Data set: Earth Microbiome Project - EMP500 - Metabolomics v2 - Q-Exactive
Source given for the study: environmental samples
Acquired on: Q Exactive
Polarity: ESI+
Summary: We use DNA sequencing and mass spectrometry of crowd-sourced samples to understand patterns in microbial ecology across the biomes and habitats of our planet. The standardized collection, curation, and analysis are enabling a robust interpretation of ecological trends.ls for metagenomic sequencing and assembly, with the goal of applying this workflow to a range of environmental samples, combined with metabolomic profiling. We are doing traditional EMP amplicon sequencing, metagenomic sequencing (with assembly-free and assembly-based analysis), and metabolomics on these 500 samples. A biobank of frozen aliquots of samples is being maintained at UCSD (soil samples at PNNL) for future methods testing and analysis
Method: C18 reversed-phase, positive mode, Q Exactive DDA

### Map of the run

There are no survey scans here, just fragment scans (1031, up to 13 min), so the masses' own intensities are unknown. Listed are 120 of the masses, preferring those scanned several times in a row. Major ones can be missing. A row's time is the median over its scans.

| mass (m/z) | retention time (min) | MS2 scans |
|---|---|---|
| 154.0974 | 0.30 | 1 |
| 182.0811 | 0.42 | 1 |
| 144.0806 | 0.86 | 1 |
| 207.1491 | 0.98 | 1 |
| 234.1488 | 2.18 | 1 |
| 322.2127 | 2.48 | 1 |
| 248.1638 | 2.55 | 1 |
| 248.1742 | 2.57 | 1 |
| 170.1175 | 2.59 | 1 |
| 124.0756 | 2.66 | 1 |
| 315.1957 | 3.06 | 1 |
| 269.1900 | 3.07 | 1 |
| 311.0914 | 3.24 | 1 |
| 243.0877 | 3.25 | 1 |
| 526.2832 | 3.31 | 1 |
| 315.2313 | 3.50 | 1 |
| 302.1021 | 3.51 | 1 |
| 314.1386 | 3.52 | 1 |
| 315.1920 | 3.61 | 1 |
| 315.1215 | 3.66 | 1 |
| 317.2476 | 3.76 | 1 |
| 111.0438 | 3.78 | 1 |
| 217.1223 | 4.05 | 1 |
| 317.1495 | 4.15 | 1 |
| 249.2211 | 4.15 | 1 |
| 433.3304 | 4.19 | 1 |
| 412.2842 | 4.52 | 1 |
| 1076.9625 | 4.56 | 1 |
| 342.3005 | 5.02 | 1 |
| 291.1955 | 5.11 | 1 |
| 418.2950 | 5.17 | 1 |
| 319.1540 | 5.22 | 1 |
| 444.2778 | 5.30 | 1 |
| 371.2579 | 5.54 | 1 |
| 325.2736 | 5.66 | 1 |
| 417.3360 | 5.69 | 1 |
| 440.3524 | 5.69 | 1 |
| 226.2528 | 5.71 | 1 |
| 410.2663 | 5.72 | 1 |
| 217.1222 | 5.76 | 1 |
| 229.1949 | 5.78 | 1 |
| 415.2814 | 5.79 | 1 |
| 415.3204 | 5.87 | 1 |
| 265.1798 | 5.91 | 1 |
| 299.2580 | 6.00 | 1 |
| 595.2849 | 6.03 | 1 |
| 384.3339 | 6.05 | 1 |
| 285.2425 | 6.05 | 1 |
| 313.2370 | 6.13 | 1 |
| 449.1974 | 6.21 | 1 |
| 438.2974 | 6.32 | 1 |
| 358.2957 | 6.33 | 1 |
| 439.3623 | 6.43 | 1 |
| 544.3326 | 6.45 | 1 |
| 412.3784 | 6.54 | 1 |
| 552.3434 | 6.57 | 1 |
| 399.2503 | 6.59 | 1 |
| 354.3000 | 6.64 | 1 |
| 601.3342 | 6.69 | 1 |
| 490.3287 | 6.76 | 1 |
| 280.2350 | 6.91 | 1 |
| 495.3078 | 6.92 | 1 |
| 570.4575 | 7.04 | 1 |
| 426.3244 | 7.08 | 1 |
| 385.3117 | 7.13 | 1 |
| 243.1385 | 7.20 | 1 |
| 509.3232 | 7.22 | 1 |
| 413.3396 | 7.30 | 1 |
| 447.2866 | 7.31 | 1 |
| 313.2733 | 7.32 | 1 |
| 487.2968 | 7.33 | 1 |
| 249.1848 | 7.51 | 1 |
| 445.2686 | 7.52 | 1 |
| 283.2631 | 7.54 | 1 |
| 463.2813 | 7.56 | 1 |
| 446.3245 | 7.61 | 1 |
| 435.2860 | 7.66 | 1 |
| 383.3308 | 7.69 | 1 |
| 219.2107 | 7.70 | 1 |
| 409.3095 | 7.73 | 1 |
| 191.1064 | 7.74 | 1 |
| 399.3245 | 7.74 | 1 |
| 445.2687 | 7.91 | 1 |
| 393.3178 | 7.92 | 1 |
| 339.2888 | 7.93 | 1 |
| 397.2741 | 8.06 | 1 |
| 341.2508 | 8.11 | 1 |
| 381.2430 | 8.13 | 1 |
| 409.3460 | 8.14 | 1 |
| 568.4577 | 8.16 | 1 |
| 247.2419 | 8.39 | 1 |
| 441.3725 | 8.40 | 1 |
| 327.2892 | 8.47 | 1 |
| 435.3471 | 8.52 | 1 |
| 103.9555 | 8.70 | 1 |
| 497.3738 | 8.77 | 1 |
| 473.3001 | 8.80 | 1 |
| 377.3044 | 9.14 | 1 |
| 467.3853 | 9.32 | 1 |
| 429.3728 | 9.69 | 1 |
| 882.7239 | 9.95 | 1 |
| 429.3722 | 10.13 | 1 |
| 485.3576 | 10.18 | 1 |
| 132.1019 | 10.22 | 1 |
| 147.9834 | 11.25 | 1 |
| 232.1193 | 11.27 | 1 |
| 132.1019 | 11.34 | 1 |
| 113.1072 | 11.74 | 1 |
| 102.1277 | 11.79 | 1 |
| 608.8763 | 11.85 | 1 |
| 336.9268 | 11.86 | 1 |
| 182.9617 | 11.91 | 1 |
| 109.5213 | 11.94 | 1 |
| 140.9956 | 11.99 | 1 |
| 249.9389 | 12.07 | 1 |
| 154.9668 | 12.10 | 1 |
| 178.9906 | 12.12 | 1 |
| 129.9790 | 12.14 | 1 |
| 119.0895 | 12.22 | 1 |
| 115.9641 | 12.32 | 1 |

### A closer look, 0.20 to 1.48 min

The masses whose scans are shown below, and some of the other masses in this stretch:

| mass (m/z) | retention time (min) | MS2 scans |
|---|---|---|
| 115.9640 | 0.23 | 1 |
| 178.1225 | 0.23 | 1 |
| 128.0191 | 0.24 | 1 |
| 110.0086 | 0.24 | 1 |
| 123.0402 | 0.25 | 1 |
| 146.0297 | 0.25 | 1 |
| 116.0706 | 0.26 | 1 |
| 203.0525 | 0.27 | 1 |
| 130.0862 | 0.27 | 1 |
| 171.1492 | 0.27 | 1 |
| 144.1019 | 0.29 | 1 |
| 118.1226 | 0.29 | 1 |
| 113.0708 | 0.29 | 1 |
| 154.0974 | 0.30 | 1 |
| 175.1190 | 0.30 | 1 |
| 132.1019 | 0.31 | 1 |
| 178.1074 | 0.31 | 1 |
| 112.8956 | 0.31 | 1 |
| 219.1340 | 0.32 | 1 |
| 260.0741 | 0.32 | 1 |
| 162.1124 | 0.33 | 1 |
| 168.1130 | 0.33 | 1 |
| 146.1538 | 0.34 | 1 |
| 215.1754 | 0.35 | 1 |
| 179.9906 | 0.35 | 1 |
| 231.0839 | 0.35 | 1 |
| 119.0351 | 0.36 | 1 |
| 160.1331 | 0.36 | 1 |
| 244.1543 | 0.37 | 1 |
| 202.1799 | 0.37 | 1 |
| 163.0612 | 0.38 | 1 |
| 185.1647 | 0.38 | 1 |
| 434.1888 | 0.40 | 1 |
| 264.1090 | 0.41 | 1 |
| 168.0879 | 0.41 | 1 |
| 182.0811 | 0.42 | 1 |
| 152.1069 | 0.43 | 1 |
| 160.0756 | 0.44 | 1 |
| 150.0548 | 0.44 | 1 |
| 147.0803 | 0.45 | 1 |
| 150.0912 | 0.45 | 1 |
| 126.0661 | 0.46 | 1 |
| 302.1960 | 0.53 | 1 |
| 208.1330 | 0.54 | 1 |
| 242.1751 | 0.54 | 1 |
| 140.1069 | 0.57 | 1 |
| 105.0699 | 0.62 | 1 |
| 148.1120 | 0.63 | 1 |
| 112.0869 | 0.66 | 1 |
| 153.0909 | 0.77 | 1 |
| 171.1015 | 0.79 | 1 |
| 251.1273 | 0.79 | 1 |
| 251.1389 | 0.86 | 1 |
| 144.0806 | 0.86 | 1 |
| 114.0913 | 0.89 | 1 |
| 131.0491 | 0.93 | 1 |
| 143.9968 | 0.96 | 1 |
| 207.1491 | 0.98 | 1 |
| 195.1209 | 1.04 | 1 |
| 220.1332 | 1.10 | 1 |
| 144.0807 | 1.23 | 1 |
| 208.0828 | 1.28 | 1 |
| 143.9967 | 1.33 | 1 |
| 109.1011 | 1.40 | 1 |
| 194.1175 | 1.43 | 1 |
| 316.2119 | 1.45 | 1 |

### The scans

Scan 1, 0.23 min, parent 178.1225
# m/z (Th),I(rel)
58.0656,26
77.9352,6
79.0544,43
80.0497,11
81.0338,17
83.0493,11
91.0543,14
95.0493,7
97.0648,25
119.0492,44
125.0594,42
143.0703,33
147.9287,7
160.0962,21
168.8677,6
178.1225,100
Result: Ion formula probably C11H16NO+. Estimated probability 0.67.
Fragment ions: 58.0656 C3H8N+; 79.0544 C6H7+ (loss of C5H9NO); 80.0497 C5H6N+ (loss of C6H10O); 81.0338 C5H5O+ (loss of C6H11N); 83.0493 C5H7O+ (loss of C6H9N); 91.0543 C7H7+ (loss of C4H9NO); 95.0493 C6H7O+ (loss of C5H9N); 97.0648 C6H9O+ (loss of C5H7N); 119.0492 C8H7O+ (loss of C3H9N); 178.1225 precursor
Structure candidates for C11H16NO [M]+, most likely first: 11% (2-formylphenyl)methyl-trimethylazanium, C[N+](C)(C)Cc1ccccc1C=O; 89% something else

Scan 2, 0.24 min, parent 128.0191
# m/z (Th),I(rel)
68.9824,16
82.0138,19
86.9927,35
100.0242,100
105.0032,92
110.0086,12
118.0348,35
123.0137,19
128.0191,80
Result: Likely magnesium adduct ion: MgC3H6NO3+. Estimated probability 0.73.

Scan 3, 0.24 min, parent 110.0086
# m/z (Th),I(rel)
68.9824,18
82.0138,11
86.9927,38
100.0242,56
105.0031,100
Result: Likely magnesium adduct ion: MgC3H4NO2+. Estimated probability 0.96.

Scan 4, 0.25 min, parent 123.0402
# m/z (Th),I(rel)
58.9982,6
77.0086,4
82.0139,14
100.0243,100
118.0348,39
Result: Likely magnesium adduct ion: MgC4H7N2O+. Estimated probability 0.89.

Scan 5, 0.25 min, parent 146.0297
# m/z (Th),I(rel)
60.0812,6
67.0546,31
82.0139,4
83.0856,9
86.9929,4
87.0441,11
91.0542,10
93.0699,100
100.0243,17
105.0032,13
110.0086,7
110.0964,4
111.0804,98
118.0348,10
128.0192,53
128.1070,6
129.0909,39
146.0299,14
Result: Likely magnesium adduct ion: MgC3H8NO4+. This scan alone may not settle the call. Estimated probability 0.94.

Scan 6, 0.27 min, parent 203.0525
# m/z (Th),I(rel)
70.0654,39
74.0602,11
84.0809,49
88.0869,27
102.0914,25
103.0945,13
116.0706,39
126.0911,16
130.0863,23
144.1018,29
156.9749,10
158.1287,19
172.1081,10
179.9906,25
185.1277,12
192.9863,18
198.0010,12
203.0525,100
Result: No formula scored well. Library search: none.

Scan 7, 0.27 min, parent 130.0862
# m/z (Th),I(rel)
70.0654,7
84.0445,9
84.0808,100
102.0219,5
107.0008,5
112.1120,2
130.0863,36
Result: [M+H]+ of C6H11NO2; best candidate, uncertain: Pipecolic acid, O=C(O)C1CCCCN1. Estimated probability 0.61. Likely class: Carboxylic acids and derivatives.
Fragment ions: 70.0654 C4H8N+ (loss of C2H4O2); 84.0445 C4H6NO+ (loss of C2H6O); 84.0808 C5H10N+ (loss of CH2O2); 130.0863 precursor
Structure candidates for C6H11NO2 [M+H]+, most likely first: 61% Pipecolic acid, O=C(O)C1CCCCN1; 39% something else

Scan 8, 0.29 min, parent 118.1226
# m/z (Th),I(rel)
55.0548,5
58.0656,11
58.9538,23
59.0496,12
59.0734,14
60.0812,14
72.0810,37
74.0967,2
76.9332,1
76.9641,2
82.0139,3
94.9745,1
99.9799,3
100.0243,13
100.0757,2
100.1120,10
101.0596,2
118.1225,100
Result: The ion is C6H16NO+. Estimated probability 1.00. Likely class: Organonitrogen compounds.
Fragment ions: 55.0548 C4H7+; 58.0656 C3H8N+ (loss of C3H8O); 59.0496 C3H7O+ (loss of C3H9N); 60.0812 C3H10N+ (loss of C3H6O); 72.0810 C4H10N+ (loss of C2H6O); 74.0967 C4H12N+ (loss of C2H4O); 100.1120 C6H14N+ (loss of H2O); 118.1225 precursor
Structure candidates for C6H16NO [M]+, most likely first: 22% 2-methylcholine, CC(O)C[N+](C)(C)C; 17% 3-hydroxypropyl(trimethyl)azanium, C[N+](C)(C)CCCO; 61% something else

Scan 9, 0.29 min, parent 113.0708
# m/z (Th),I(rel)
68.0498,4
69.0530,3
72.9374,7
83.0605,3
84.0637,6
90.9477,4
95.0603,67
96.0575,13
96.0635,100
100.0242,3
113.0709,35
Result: The ion is C5H9N2O+. This scan alone may not settle the call.

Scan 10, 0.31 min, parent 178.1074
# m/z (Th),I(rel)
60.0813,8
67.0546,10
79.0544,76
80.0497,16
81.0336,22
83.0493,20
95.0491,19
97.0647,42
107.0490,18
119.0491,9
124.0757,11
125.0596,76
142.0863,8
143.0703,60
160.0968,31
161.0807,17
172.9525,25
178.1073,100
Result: Ion C7H16NO4+, likely [M+H]+ of C7H15NO4; structure open. Estimated probability 0.76.
Fragment ions: 60.0813 C3H10N+; 67.0546 C5H7+; 79.0544 C6H7+; 80.0497 C5H6N+; 81.0336 C5H5O+; 83.0493 C5H7O+; 95.0491 C6H7O+; 97.0647 C6H9O+; 107.0490 C7H7O+; 124.0757 C7H10NO+ (loss of 3 H2O); 125.0596 C7H9O2+ (loss of 2 H2O + NH3); 142.0863 C7H12NO2+ (loss of 2 H2O); 143.0703 C7H11O3+ (loss of H2O + NH3); 160.0968 C7H14NO3+ (loss of H2O); 161.0807 C7H13O4+ (loss of NH3); 178.1073 precursor
Structure candidates for C7H15NO4 [M+H]+, most likely first: 16% Validamine, NC1CC(CO)C(O)C(O)C1O; 84% something else

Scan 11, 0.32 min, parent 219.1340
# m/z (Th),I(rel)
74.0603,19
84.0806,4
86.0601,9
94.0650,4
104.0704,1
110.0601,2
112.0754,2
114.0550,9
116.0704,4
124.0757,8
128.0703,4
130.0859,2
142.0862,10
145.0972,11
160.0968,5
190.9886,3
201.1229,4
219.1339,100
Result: The ion is C9H19N2O4+. Estimated probability 1.00.
Fragment ions: 74.0603 C3H8NO+; 84.0806 C5H10N+; 86.0601 C4H8NO+; 94.0650 C6H8N+; 104.0704 C4H10NO2+; 110.0601 C6H8NO+; 112.0754 C6H10NO+; 114.0550 C5H8NO2+; 116.0704 C5H10NO2+; 124.0757 C7H10NO+; 128.0703 C6H10NO2+ (loss of C3H9NO2); 130.0859 C6H12NO2+ (loss of C3H7NO2); 142.0862 C7H12NO2+ (loss of C2H7NO2); 145.0972 C6H13N2O2+ (loss of C3H6O2); 160.0968 C7H14NO3+ (loss of C2H5NO); 201.1229 C9H17N2O3+ (loss of H2O); 219.1339 precursor

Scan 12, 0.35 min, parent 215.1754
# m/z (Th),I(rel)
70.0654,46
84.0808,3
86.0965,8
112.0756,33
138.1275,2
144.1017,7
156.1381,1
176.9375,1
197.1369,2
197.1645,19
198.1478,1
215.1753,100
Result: Ion C11H23N2O2+, likely [M+H]+ of C11H22N2O2; structure open. Estimated probability 0.96.
Fragment ions: 70.0654 C4H8N+; 84.0808 C5H10N+; 86.0965 C5H12N+; 112.0756 C6H10NO+; 138.1275 C9H16N+ (loss of C2H7NO2); 144.1017 C7H14NO2+ (loss of C4H9N); 197.1645 C11H21N2O+ (loss of H2O); 215.1753 precursor
Structure candidates for C11H22N2O2 [M+H]+, most likely first: 10% 4-[(2-hydroxy-2-methylbutyl)amino]azepan-2-one, CCC(C)(O)CNC1CCCNC(=O)C1; 4% 4-(2-hydroxypentylamino)azepan-2-one, CCCC(O)CNC1CCCNC(=O)C1; 86% something else

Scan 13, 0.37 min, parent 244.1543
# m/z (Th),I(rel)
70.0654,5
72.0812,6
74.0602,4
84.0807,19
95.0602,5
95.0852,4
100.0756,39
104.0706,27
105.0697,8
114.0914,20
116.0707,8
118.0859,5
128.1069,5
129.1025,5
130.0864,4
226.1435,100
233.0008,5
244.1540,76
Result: The ion is C12H22NO4+. Estimated probability 0.98.
Fragment ions: 70.0654 C4H8N+; 72.0812 C4H10N+; 84.0807 C5H10N+; 100.0756 C5H10NO+; 104.0706 C4H10NO2+; 105.0697 C8H9+; 114.0914 C6H12NO+; 116.0707 C5H10NO2+; 118.0859 C5H12NO2+; 128.1069 C7H14NO+; 130.0864 C6H12NO2+; 226.1435 C12H20NO3+ (loss of H2O); 244.1540 precursor

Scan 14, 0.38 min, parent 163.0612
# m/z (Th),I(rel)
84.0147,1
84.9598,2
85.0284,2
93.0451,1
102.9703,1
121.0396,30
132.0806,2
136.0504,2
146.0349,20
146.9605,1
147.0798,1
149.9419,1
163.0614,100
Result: Ion C7H7N4O+, likely [M+H]+ of C7H6N4O; structure open. Estimated probability 0.97.
Fragment ions: 121.0396 C6H5N2O+ (loss of CH2N2); 136.0504 C6H6N3O+ (loss of HCN); 146.0349 C7H4N3O+ (loss of NH3); 163.0614 precursor
Structure candidates for C7H6N4O [M+H]+, most likely first: 15% 2-amino-4aH-pyrido[2,3-d]pyrimidin-4-one, NC1=NC(=O)C2C=CC=NC2=N1; 8% 2-amino-5-methylpyrrolo[2,3-d]pyrimidin-4-one, CC1=C2C(=O)N=C(N)N=C2N=C1; 6% 2-amino-4aH-pyrido[3,4-d]pyrimidin-4-one, NC1=NC(=O)C2C=CN=CC2=N1; 4% 2-amino-3H-pyrido[4,3-d]pyrimidin-4-one, Nc1nc2ccncc2c(=O)[nH]1; 67% something else

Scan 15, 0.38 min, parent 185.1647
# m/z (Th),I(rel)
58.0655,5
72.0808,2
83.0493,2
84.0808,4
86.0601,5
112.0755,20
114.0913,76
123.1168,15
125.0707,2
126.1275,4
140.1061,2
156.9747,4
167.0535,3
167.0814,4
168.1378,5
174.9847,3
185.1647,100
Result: The ion is C10H21N2O+. Estimated probability 1.00.
Fragment ions: 58.0655 C3H8N+; 84.0808 C5H10N+; 86.0601 C4H8NO+ (loss of C6H13N); 112.0755 C6H10NO+ (loss of C4H11N); 114.0913 C6H12NO+ (loss of C4H9N); 123.1168 C9H15+ (loss of CH6N2O); 126.1275 C8H16N+ (loss of C2H5NO); 168.1378 C10H18NO+ (loss of NH3); 185.1647 precursor

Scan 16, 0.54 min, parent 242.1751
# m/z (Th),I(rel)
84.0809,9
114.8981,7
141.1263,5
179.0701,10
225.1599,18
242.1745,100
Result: Ion formula probably C13H24NO3+. This ion alone may not settle the call.

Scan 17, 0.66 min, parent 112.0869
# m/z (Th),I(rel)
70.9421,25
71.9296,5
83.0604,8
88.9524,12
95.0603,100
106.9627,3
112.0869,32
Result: [M+H]+ of C5H9N3; probably Histamine, NCCc1c[nH]cn1 or a near isomer. Estimated probability 0.74.
Fragment ions: 83.0604 C4H7N2+ (loss of CH3N); 95.0603 C5H7N2+ (loss of NH3); 112.0869 precursor
Structure candidates for C5H9N3 [M+H]+, most likely first: 44% Histamine, NCCc1c[nH]cn1; 56% something else

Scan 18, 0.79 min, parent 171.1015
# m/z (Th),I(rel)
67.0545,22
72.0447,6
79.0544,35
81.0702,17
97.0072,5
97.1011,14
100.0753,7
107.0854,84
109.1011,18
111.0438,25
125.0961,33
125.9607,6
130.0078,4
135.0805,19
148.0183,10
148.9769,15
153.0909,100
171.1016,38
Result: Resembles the [M+H]+ spectrum of Terrein (CC=CC1=CC(=O)C(O)C1O, m/z 155.0703); the precursor differs by +CH4. Formula C9H14O3, [M+H]+. Treat the relationship as a lead only.
Fragment ions: 79.0544 C6H7+ (loss of C3H8O3); 81.0702 C6H9+ (loss of C3H6O3); 97.1011 C7H13+ (loss of C2H2O3); 107.0854 C8H11+ (loss of CH2O2 + H2O); 109.1011 C8H13+ (loss of CH2O3); 111.0438 C6H7O2+ (loss of C3H8O); 125.0961 C8H13O+ (loss of CH2O2); 135.0805 C9H11O+ (loss of 2 H2O); 153.0909 C9H13O2+ (loss of H2O); 171.1016 precursor

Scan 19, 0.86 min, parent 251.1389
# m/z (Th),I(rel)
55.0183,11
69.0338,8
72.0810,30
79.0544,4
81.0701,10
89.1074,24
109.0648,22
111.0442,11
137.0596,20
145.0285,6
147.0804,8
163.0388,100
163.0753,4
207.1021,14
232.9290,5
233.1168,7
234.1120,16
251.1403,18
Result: [M+H]+ of C13H18N2O3; best candidate, uncertain: Caffeoyl putrescin, NCCCCNC(=O)C=Cc1ccc(O)c(O)c1. Estimated probability 0.58.
Fragment ions: 55.0183 C3H3O+; 69.0338 C4H5O+; 72.0810 C4H10N+; 81.0701 C6H9+; 89.1074 C4H13N2+; 109.0648 C7H9O+; 111.0442 C6H7O2+; 137.0596 C8H9O2+; 147.0804 C10H11O+; 163.0388 C9H7O3+ (loss of C4H12N2); 163.0753 C10H11O2+ (loss of C3H8N2O); 207.1021 C12H15O3+ (loss of CH4N2); 234.1120 C13H16NO3+ (loss of NH3); 251.1403 precursor
Structure candidates for C13H18N2O3 [M+H]+, most likely first: 58% Caffeoyl putrescin, NCCCCNC(=O)C=Cc1ccc(O)c(O)c1; 8% 4,4-diamino-1-(3,4-dihydroxyphenyl)hept-1-en-3-one, CCCC(N)(N)C(=O)C=Cc1ccc(O)c(O)c1; 5% 4,7-diamino-1-(3,4-dihydroxyphenyl)hept-1-en-3-one, NCCCC(N)C(=O)C=Cc1ccc(O)c(O)c1; 4% N-(1-aminobutyl)-3-(3,4-dihydroxyphenyl)prop-2-enamide, CCCC(N)NC(=O)C=Cc1ccc(O)c(O)c1; 3% 6,6-diamino-1-(3,4-dihydroxyphenyl)-4-methylhex-1-en-3-one, CC(CC(N)N)C(=O)C=Cc1ccc(O)c(O)c1; 22% something else

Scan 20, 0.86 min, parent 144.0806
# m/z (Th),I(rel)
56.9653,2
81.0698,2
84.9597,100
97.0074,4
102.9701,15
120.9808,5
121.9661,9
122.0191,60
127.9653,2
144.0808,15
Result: Ion formula probably C10H10N+. This scan alone may not settle the call. Some main peaks are unassigned, so the spectrum may be mixed.

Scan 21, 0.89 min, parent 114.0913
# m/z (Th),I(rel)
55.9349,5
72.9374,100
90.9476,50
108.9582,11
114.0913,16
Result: Ion formula probably C6H12NO+. Some main peaks are unassigned, so the spectrum may be mixed.

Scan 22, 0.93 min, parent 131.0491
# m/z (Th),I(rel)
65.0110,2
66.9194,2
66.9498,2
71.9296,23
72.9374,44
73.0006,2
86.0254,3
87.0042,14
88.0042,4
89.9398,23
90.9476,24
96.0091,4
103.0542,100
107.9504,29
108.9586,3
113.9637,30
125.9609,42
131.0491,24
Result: [M+H-H2O]+ of C9H8O2; best candidate, uncertain: Cinnamic acid, O=C(O)C=Cc1ccccc1. Some main peaks are unassigned, so the spectrum may be mixed.

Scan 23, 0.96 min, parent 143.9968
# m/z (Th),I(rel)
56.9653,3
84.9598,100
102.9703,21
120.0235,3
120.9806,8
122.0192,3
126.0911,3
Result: Reads as inorganic or metal-containing ion. Estimated probability 0.80.

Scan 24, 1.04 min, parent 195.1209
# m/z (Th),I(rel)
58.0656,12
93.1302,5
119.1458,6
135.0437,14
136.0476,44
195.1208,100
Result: Ion formula probably C11H16NO2+. The selected precursor is its M+1 isotope peak.

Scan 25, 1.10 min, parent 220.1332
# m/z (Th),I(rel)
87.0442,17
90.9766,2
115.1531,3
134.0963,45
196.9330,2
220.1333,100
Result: The ion is C13H18NO2+. Estimated probability 0.99.
Fragment ions: 87.0442 C4H7O2+; 134.0963 C9H12N+ (loss of C4H6O2); 220.1333 precursor

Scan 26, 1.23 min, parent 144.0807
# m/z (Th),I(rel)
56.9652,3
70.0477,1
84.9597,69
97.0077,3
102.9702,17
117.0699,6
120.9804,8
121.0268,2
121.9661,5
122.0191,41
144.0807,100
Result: The ion is C10H10N+. This scan alone may not settle the call. Some main peaks are unassigned, so the spectrum may be mixed.

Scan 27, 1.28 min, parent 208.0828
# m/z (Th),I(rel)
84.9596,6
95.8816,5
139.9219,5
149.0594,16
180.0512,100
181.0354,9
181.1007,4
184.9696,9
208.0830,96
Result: Ion C8H10N5O2+, likely [M+H]+ of C8H9N5O2; structure open. Estimated probability 0.70.
Fragment ions: 180.0512 C6H6N5O2+ (loss of C2H4); 208.0830 precursor

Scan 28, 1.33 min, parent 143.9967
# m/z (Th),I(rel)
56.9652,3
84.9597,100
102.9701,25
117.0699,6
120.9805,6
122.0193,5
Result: Reads as inorganic or metal-containing ion. Estimated probability 0.80.

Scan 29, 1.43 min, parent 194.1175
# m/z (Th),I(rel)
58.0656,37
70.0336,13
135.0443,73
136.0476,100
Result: Ion C11H16NO2+, likely [M+H]+ of C11H15NO2; structure open. Some main peaks are unassigned, so the spectrum may be mixed.

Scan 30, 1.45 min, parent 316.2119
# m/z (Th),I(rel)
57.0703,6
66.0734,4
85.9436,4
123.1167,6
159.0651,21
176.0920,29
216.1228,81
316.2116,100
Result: [M+H]+ of C16H29NO5; best candidate, uncertain: COC(=O)CCC(=O)OCCN1C(C)(C)CC(O)CC1(C)C. Estimated probability 0.63.
Fragment ions: 57.0703 C4H9+; 123.1167 C9H15+; 159.0651 C7H11O4+; 176.0920 C7H14NO4+; 216.1228 C10H18NO4+; 316.2116 precursor
Structure candidates for C16H29NO5 [M+H]+, most likely first: 63% COC(=O)CCC(=O)OCCN1C(C)(C)CC(O)CC1(C)C; 6% C=C(CC(=O)OC)OOCCN1C(C)(C)CC(O)CC1(C)C; 3% COC(=O)CCC(=O)OCCN1C(C)(C)CCC(O)C1(C)C; 28% something else

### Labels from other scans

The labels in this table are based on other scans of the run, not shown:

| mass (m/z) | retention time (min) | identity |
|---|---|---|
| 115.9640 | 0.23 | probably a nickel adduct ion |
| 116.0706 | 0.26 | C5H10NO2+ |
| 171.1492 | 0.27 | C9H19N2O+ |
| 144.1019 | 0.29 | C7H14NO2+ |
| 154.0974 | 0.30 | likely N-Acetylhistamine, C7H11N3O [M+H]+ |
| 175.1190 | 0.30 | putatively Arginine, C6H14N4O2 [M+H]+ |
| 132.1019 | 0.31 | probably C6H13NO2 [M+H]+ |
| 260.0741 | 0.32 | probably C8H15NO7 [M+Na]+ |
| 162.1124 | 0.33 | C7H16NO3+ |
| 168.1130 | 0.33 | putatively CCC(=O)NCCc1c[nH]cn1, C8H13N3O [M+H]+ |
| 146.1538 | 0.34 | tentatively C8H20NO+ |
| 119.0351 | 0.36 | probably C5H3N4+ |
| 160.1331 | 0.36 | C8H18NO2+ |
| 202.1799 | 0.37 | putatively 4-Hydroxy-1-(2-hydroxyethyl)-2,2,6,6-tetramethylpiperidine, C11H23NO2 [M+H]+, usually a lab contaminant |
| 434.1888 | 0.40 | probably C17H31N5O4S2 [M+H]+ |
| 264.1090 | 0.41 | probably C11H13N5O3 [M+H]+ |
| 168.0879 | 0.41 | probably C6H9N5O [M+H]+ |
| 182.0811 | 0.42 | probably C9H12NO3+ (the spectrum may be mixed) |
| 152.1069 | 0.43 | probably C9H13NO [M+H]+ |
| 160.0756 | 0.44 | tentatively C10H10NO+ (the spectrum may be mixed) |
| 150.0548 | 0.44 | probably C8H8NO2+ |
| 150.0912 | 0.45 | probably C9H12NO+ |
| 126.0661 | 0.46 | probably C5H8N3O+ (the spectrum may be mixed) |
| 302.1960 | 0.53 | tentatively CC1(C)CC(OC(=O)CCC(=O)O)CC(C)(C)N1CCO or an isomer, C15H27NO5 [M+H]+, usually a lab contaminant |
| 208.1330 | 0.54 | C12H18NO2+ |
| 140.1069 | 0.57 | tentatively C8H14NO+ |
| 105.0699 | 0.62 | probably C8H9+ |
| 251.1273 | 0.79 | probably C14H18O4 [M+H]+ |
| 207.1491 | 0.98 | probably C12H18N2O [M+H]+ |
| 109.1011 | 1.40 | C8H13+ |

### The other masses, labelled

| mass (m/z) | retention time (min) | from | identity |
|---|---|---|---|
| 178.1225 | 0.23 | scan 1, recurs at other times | tentatively C11H16NO+ (perhaps background, or a peak's tail) |
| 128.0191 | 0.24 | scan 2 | probably a magnesium adduct ion |
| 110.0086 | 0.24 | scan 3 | probably a magnesium adduct ion |
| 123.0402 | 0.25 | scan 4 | probably a magnesium adduct ion |
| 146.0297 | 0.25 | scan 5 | probably a magnesium adduct ion |
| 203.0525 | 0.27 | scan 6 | unassigned |
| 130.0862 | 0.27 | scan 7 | tentatively Pipecolic acid, C6H11NO2 [M+H]+ |
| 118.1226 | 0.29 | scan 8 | C6H16NO+ |
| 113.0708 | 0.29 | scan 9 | probably C5H9N2O+ |
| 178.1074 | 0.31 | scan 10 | probably C7H15NO4 [M+H]+ |
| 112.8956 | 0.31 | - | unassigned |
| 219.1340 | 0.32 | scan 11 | C9H19N2O4+ |
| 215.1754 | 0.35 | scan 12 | probably C11H22N2O2 [M+H]+ |
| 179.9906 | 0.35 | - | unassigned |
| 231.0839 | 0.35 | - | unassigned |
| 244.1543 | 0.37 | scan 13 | C12H22NO4+ |
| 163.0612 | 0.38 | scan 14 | probably C7H6N4O [M+H]+ |
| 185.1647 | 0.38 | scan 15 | C10H21N2O+ |
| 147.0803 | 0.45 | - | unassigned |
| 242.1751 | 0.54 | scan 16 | tentatively C13H24NO3+ |
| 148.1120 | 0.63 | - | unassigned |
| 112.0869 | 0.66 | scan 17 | likely Histamine or an isomer, C5H9N3 [M+H]+ |
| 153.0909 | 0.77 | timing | probably [M+H-H2O]+ of the molecule that gives 171.1015 (C9H14O3) |
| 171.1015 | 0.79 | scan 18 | probably C9H14O3 [M+H]+ |
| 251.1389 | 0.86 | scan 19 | tentatively Caffeoyl putrescin, C13H18N2O3 [M+H]+ |
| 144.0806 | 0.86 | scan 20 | tentatively C10H10N+ (the spectrum may be mixed) |
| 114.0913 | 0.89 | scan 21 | tentatively C6H12NO+ (the spectrum may be mixed) |
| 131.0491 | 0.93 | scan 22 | tentatively Cinnamic acid, C9H8O2 [M+H-H2O]+ (the spectrum may be mixed) |
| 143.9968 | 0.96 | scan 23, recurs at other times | probably an inorganic or metal-containing ion (perhaps background, or a peak's tail) |
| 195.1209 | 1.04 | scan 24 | perhaps an isotope peak of C11H16NO2+ |
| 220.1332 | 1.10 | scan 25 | C13H18NO2+ |
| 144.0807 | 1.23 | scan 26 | probably C10H10N+ (the spectrum may be mixed) |
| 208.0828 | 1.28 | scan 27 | probably C8H9N5O2 [M+H]+ |
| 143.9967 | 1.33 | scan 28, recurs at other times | probably an inorganic or metal-containing ion (perhaps background, or a peak's tail) |
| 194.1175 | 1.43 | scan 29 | probably C11H15NO2 [M+H]+ (the spectrum may be mixed) |
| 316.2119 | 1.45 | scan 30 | tentatively COC(=O)CCC(=O)OCCN1C(C)(C)CC(O)CC1(C)C, C16H29NO5 [M+H]+, usually a lab contaminant |

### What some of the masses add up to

- At 0.79 min, 2 masses probably come from one molecule, C9H14O3: 171.1015 [M+H]+ and 153.0909 [M+H-H2O]+.